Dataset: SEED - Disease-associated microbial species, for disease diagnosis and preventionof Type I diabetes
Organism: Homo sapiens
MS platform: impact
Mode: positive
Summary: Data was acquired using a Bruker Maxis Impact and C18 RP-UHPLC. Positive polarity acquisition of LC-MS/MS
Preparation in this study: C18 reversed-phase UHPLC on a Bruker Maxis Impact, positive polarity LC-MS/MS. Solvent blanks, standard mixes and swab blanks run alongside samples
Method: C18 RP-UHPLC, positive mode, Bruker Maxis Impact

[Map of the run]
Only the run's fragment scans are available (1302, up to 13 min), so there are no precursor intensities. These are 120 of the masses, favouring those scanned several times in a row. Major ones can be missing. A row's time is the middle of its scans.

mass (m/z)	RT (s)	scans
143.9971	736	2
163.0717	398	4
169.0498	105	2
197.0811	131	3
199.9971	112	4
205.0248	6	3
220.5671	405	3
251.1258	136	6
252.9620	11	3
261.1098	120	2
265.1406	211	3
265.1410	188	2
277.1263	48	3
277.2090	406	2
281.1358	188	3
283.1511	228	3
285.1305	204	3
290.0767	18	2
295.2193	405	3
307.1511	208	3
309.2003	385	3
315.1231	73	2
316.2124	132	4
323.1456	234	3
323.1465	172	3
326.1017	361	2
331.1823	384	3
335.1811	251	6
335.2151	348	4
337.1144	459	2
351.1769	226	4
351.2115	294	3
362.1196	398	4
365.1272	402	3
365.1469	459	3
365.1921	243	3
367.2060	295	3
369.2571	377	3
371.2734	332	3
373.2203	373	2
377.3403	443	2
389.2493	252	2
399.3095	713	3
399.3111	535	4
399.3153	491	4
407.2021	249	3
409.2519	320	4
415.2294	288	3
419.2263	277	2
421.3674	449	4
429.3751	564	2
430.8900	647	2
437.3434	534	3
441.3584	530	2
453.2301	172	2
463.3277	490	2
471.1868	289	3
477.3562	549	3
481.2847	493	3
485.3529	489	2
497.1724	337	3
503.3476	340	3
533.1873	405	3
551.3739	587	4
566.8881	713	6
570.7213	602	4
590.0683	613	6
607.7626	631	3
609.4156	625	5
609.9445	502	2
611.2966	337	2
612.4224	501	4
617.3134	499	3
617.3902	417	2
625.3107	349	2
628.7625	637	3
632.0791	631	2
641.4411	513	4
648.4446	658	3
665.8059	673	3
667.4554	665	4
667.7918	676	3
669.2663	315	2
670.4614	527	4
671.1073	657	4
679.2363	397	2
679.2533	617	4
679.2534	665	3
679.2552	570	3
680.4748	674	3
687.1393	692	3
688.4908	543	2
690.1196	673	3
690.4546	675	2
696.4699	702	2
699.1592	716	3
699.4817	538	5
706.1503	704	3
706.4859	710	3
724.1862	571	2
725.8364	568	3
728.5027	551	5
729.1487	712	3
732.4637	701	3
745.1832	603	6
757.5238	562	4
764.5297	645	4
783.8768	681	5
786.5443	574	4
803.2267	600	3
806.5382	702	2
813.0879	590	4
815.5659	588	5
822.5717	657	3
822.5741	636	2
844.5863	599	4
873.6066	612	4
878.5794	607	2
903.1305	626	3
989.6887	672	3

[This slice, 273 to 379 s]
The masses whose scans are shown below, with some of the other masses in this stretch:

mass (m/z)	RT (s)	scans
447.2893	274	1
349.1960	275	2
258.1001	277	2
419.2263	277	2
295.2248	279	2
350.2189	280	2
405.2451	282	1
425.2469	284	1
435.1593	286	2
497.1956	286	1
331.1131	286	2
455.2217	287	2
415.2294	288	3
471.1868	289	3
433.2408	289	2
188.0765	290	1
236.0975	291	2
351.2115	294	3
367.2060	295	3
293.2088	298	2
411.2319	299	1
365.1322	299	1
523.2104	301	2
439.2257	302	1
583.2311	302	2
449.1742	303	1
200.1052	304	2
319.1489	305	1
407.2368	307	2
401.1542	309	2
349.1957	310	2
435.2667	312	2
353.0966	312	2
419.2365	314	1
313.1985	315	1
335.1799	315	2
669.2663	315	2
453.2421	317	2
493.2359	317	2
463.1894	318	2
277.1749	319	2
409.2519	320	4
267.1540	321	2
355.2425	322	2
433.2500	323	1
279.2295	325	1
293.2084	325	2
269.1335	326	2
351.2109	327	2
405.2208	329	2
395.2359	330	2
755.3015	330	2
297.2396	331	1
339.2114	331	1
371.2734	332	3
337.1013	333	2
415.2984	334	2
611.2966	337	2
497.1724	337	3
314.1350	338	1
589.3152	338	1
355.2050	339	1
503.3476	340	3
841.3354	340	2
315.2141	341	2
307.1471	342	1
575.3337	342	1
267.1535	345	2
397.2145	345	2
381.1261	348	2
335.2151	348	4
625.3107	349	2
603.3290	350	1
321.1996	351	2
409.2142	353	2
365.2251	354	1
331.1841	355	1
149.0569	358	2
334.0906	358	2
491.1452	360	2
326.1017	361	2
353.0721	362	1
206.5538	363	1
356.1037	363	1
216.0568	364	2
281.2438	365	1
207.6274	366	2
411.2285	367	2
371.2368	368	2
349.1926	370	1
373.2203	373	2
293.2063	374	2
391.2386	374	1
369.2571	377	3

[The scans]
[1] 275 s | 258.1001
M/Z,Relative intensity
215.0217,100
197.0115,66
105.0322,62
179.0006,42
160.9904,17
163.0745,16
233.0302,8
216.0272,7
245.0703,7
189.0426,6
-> Likely calcium adduct ion: CaC10H20NO4+.

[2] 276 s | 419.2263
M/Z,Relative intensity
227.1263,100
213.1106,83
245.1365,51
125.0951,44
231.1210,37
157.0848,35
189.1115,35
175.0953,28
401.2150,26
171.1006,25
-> Best ion formula, uncertain: C20H35O9+.
Annotated peaks: 401.2150 = C20H33O8+; 245.1365 = C12H21O5+; 231.1210 = C11H19O5+; 227.1263 = C12H19O4+; 213.1106 = C11H17O4+; 189.1115 = C9H17O4+; 175.0953 = C8H15O4+; 171.1006 = C9H15O3+; 157.0848 = C8H13O3+; 125.0951 = C8H13O+

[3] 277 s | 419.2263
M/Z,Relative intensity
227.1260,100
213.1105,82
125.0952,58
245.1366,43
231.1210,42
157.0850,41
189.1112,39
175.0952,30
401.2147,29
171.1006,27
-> Best ion formula, uncertain: C20H35O9+.
Annotated peaks: 401.2147 = C20H33O8+; 245.1366 = C12H21O5+; 231.1210 = C11H19O5+; 227.1260 = C12H19O4+; 213.1105 = C11H17O4+; 189.1112 = C9H17O4+; 175.0952 = C8H15O4+; 171.1006 = C9H15O3+; 157.0850 = C8H13O3+; 125.0952 = C8H13O+

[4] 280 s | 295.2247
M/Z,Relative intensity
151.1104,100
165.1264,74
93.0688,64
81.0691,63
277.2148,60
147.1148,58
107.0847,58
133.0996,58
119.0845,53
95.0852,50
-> A weak lead: FA 18:3;O, C18H30O3, [M+H]+.
Annotated peaks: 277.2148 = C18H29O2+; 165.1264 = C11H17O+; 151.1104 = C10H15O+; 133.0996 = C10H13+; 119.0845 = C9H11+; 107.0847 = C8H11+; 95.0852 = C7H11+; 93.0688 = C7H9+; 81.0691 = C6H9+

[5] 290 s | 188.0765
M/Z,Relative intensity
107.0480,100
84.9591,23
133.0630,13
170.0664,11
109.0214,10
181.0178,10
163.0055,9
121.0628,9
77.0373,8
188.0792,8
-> Losses from the precursor: H2O to 170.0664. No formula scored well. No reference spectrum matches.

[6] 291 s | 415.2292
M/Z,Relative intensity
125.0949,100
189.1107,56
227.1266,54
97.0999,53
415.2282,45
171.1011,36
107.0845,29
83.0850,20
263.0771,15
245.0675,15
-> The ion is C21H35O8+.
Annotated peaks: 415.2282 = C21H35O8+ (precursor); 263.0771 = C10H15O8+; 245.0675 = C10H13O7+; 227.1266 = C12H19O4+; 189.1107 = C9H17O4+; 171.1011 = C9H15O3+; 125.0949 = C8H13O+; 107.0845 = C8H11+; 97.0999 = C7H13+; 83.0850 = C6H11+

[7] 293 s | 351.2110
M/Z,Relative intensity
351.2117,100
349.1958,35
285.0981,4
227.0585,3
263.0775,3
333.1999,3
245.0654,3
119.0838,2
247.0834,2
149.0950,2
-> Ranked ion formulas (unconfirmed): C15H31N2O7+ 0.18. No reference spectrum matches.

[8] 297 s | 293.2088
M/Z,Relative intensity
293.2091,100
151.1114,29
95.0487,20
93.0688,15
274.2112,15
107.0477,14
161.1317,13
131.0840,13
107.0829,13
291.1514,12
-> Best ion formula, uncertain: C18H29O3+.
Annotated peaks: 293.2091 = C18H29O3+ (precursor); 161.1317 = C12H17+; 151.1114 = C10H15O+; 131.0840 = C10H11+; 107.0477 = C7H7O+; 95.0487 = C6H7O+; 93.0688 = C7H9+

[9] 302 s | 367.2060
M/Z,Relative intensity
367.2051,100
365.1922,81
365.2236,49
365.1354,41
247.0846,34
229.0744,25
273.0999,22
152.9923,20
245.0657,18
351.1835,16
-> No formula scored well. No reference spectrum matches.

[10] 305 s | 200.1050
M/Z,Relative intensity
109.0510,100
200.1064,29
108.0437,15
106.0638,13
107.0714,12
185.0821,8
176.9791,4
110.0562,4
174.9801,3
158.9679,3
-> Tentatively 3-(4-methylanilino)phenol, Cc1ccc(Nc2cccc(O)c2)cc1 or a related isomer (C13H13NO, [M+H]+). Likely class: Benzene and substituted derivatives.
Annotated peaks: 200.1064 = C13H14NO+ (precursor); 108.0437 = C6H6NO+; 106.0638 = C7H8N+

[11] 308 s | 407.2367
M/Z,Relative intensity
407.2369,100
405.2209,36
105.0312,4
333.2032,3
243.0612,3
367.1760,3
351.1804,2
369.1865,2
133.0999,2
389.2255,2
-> Ranked ion formulas (unconfirmed): C18H35N2O8+ 0.15. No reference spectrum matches.

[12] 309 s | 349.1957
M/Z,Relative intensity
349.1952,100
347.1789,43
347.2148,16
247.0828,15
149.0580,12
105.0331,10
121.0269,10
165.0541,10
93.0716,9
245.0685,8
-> Small ions: 93.0716 C7H9+. No formula scored well. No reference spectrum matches.

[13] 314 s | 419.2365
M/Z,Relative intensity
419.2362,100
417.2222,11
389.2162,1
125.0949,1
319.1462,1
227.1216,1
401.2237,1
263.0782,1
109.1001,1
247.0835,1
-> Ranked ion formulas (unconfirmed): C23H32FN2O4+ 0.08. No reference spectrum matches.

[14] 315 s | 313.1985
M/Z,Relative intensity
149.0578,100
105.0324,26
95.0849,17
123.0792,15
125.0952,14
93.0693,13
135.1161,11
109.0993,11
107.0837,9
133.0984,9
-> Best ion formula, uncertain: C17H29O5+. This scan alone may not settle the call. Much of the strong signal is not assigned to this ion.

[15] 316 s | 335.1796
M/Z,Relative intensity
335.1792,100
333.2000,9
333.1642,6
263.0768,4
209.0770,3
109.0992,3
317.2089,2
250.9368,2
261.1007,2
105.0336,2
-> Best ion formula, uncertain: C17H28NaO5+. This ion alone may not settle the call.

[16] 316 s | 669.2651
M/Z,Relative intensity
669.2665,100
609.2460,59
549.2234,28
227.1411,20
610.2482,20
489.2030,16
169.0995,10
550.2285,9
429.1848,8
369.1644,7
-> Best ion formula, uncertain: C30H46NaO15+. This scan alone may not settle the call.
Annotated peaks: 669.2665 = C30H46NaO15+ (precursor); 609.2460 = C28H42NaO13+; 549.2234 = C24H37O14+; 489.2030 = C22H33O12+; 429.1848 = C22H30NaO7+; 369.1644 = C20H26NaO5+

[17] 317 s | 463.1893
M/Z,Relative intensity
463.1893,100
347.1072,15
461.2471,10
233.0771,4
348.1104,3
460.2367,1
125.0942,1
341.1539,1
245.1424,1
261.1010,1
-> Best ion formula, uncertain: C22H32NaO9+. This scan alone may not settle the call.
Annotated peaks: 463.1893 = C22H32NaO9+ (precursor); 347.1072 = C16H20NaO7+; 341.1539 = C15H26NaO7+; 233.0771 = C11H14NaO4+; 125.0942 = C6H14NaO+

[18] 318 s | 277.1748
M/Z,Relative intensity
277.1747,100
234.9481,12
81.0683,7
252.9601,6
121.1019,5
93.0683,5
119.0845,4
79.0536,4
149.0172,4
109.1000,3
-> Best ion formula, uncertain: C15H26NaO3+. This scan alone may not settle the call.

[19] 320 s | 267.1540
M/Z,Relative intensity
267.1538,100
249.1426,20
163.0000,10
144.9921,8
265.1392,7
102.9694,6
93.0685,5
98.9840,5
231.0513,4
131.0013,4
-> Best ion formula, uncertain: C13H24NaO4+. This scan alone may not settle the call.

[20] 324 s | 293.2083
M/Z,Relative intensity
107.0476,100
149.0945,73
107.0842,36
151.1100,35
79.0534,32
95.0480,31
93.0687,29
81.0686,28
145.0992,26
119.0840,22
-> Best ion formula, uncertain: C18H29O3+. This scan alone may not settle the call.
Annotated peaks: 149.0945 = C10H13O+; 119.0840 = C9H11+; 107.0842 = C8H11+; 107.0476 = C7H7O+; 95.0480 = C6H7O+; 93.0687 = C7H9+; 81.0686 = C6H9+; 79.0534 = C6H7+

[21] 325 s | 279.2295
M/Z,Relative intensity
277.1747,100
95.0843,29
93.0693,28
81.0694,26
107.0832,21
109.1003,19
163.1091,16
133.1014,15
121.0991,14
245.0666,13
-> Best ion formula, uncertain: C18H31O2+. This scan alone may not settle the call.

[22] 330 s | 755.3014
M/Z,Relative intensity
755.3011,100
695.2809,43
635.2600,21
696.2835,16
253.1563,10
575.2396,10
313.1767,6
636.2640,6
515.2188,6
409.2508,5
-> Losses from the precursor: C2H4O2 to 695.2809, C6H12O6 to 575.2396. No formula scored well. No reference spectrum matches. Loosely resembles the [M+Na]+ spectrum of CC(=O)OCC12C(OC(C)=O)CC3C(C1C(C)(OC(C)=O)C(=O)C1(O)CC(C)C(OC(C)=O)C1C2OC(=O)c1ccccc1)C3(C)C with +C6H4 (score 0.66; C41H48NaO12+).

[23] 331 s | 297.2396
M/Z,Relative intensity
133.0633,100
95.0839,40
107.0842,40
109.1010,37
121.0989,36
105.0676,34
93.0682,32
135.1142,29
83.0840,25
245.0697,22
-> The ion is C18H33O3+. This scan alone may not settle the call.
Annotated peaks: 133.0633 = C9H9O+; 109.1010 = C8H13+; 107.0842 = C8H11+; 95.0839 = C7H11+; 93.0682 = C7H9+; 83.0840 = C6H11+

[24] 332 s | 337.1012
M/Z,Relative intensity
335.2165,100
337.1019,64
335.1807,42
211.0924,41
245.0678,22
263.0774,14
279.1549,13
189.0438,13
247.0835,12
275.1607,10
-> Best ion formula, uncertain: C18H18NaO5+. This ion alone may not settle the call. Much of the strong signal is not assigned to this ion.

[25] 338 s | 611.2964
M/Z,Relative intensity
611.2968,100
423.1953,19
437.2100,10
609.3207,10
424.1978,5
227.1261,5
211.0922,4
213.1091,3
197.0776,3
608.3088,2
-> Best ion formula, uncertain: C29H48NaO12+.
Annotated peaks: 437.2100 = C21H34NaO8+; 423.1953 = C20H32NaO8+; 213.1091 = C9H18NaO4+; 211.0922 = C9H16NaO4+; 197.0776 = C8H14NaO4+

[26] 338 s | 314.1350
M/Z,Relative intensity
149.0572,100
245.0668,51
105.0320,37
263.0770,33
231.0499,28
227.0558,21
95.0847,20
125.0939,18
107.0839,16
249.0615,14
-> Ranked ion formulas (unconfirmed): C13H20N3O6+ 0.16. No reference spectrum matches.

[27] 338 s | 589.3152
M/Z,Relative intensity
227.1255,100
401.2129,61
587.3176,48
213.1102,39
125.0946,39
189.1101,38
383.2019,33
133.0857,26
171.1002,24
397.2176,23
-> Best ion formula, uncertain: C29H49O12+.
Annotated peaks: 401.2129 = C20H33O8+; 227.1255 = C12H19O4+; 213.1102 = C11H17O4+; 189.1101 = C9H17O4+; 171.1002 = C9H15O3+; 133.0857 = C6H13O3+; 125.0946 = C8H13O+

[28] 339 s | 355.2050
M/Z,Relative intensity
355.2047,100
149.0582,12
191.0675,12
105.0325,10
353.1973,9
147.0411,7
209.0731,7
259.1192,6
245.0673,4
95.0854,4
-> No formula scored well. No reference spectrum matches.

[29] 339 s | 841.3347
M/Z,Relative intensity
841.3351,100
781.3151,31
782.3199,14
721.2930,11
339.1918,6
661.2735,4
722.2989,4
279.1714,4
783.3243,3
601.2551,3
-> Losses from the precursor: C2H4O2 to 781.3151, C6H12O6 to 661.2735. No formula scored well. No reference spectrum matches.

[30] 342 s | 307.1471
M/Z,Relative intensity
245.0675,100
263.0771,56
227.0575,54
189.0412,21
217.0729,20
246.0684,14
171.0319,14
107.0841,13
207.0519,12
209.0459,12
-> No formula scored well. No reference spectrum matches.

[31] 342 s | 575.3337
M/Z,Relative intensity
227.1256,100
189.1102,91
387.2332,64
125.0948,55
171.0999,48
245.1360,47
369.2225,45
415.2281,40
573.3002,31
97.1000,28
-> Small ions: 97.1000 C7H13+. No formula scored well. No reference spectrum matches.

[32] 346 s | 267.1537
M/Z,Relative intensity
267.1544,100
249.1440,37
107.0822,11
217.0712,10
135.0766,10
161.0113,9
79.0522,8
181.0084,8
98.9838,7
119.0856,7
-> Best ion formula, uncertain: C13H24NaO4+. This scan alone may not settle the call.
Possible structures for C13H24O4 [M+Na]+ (probability): Brassylic acid, O=C(O)CCCCCCCCCCCC(=O)O (14%); 7-Megastigmene-3,5,6,9-tetraol, CC(O)C=CC1(O)C(C)(C)CC(O)CC1(C)O (3%); not listed (83%)
Annotated peaks: 267.1544 = C13H24NaO4+ (precursor); 249.1440 = C13H22NaO3+; 135.0766 = C7H12NaO+; 119.0856 = C9H11+

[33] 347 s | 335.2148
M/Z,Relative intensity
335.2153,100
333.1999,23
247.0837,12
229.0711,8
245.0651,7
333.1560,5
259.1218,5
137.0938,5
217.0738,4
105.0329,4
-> Best ion formula, uncertain: C20H29O4+. What was isolated is the M+2 isotope of that ion.

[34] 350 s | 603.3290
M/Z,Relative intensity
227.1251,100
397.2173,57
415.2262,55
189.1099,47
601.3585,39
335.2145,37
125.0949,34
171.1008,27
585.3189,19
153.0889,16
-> Losses from the precursor: H2O to 585.3189. No formula scored well. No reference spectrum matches.

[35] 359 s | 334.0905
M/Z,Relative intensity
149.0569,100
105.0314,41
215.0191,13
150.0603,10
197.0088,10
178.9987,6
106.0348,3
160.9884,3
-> No formula scored well. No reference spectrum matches.

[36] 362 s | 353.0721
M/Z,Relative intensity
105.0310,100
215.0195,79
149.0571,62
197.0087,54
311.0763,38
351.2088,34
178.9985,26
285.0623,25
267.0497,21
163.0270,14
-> Ranked ion formulas (unconfirmed): C13H13N4O8+ 0.15. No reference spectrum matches.

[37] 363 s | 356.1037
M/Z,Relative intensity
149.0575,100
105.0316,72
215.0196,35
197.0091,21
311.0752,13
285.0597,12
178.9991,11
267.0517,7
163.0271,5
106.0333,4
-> Ranked ion formulas (unconfirmed): C15H19FN3O4S+ 0.46. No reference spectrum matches.

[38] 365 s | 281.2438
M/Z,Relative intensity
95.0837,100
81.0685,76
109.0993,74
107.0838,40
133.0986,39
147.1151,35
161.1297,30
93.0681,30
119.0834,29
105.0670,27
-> No formula scored well. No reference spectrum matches.

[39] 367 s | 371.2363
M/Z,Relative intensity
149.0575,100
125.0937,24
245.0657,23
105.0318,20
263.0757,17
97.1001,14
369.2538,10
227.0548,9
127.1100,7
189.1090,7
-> Small ions: 97.1001 C7H13+. No formula scored well. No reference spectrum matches.

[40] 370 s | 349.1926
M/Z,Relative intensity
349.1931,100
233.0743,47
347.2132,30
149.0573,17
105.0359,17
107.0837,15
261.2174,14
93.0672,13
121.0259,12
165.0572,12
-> No formula scored well. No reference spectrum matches.

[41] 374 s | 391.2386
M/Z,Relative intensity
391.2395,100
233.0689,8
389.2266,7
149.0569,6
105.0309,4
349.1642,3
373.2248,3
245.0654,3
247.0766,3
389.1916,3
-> Losses from the precursor: H2O to 373.2248. Ranked ion formulas (unconfirmed): C17H35N4O4S+ 0.16. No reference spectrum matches.

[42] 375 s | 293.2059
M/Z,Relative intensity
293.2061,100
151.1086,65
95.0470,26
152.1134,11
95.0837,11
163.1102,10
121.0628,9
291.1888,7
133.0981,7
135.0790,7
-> Ranked ion formulas (unconfirmed): C13H29N2O5+ 0.13. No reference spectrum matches.

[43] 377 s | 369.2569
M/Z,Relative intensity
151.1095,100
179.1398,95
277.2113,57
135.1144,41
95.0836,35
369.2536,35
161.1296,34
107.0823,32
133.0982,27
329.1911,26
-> No formula scored well. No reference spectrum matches.

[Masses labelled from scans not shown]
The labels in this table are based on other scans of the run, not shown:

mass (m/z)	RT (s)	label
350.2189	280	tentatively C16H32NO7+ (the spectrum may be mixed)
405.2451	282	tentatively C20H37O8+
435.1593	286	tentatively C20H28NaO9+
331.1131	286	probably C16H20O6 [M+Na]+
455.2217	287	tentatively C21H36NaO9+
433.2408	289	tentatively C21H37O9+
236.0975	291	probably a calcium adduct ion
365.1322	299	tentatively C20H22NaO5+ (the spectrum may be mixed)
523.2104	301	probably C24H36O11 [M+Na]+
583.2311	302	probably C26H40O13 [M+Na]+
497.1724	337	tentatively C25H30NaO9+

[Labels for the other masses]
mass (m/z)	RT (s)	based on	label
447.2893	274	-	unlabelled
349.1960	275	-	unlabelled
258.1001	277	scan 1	probably a calcium adduct ion
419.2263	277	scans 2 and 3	tentatively C20H35O9+
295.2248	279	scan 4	tentatively FA 18:3;O, C18H30O3 [M+H]+
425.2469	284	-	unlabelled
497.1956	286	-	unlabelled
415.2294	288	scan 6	C21H35O8+
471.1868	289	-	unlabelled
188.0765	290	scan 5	unlabelled
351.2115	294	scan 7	unlabelled
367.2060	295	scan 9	unlabelled
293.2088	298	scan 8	tentatively C18H29O3+
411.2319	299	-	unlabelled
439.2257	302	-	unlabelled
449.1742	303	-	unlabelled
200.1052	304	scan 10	tentatively 3-(4-methylanilino)phenol or an isomer, C13H13NO [M+H]+
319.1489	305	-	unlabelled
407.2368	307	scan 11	unlabelled
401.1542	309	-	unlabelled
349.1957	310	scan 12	unlabelled
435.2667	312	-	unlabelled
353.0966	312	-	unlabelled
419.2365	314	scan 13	unlabelled
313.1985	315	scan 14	tentatively C17H29O5+ (the spectrum may be mixed)
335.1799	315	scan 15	tentatively C17H28NaO5+
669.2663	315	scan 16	tentatively C30H46NaO15+
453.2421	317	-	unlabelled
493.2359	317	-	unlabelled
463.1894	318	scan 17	tentatively C22H32NaO9+
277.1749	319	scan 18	tentatively C15H26NaO3+
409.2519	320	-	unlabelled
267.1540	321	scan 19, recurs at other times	tentatively C13H24NaO4+ (perhaps background, or a peak's tail)
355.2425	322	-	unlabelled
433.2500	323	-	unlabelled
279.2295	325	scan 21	tentatively C18H31O2+
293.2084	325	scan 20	tentatively C18H29O3+
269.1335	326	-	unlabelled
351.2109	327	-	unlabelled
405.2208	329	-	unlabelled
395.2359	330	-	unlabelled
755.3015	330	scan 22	unlabelled
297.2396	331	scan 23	probably C18H33O3+
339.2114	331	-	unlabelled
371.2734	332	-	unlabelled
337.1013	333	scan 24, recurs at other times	tentatively C18H18NaO5+ (the spectrum may be mixed) (perhaps background, or a peak's tail)
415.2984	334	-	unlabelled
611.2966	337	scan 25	tentatively C29H48NaO12+
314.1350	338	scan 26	unlabelled
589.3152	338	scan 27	tentatively C29H49O12+
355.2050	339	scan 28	unlabelled
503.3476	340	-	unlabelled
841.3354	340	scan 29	unlabelled
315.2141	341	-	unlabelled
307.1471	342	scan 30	unlabelled
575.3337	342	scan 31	unlabelled
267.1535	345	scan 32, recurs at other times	tentatively C13H24NaO4+ (perhaps background, or a peak's tail)
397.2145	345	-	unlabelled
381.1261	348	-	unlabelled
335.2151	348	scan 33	perhaps an isotope peak of C20H29O4+
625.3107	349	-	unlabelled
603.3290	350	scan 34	unlabelled
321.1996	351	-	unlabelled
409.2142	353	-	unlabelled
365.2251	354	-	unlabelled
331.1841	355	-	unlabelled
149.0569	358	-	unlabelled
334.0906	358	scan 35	unlabelled
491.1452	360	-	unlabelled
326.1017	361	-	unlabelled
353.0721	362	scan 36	unlabelled
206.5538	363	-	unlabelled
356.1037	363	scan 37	unlabelled
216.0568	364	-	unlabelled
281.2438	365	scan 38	unlabelled
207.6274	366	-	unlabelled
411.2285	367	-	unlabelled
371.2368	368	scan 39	unlabelled
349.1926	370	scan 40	unlabelled
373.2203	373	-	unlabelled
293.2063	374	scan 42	unlabelled
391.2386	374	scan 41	unlabelled
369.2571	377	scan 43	unlabelled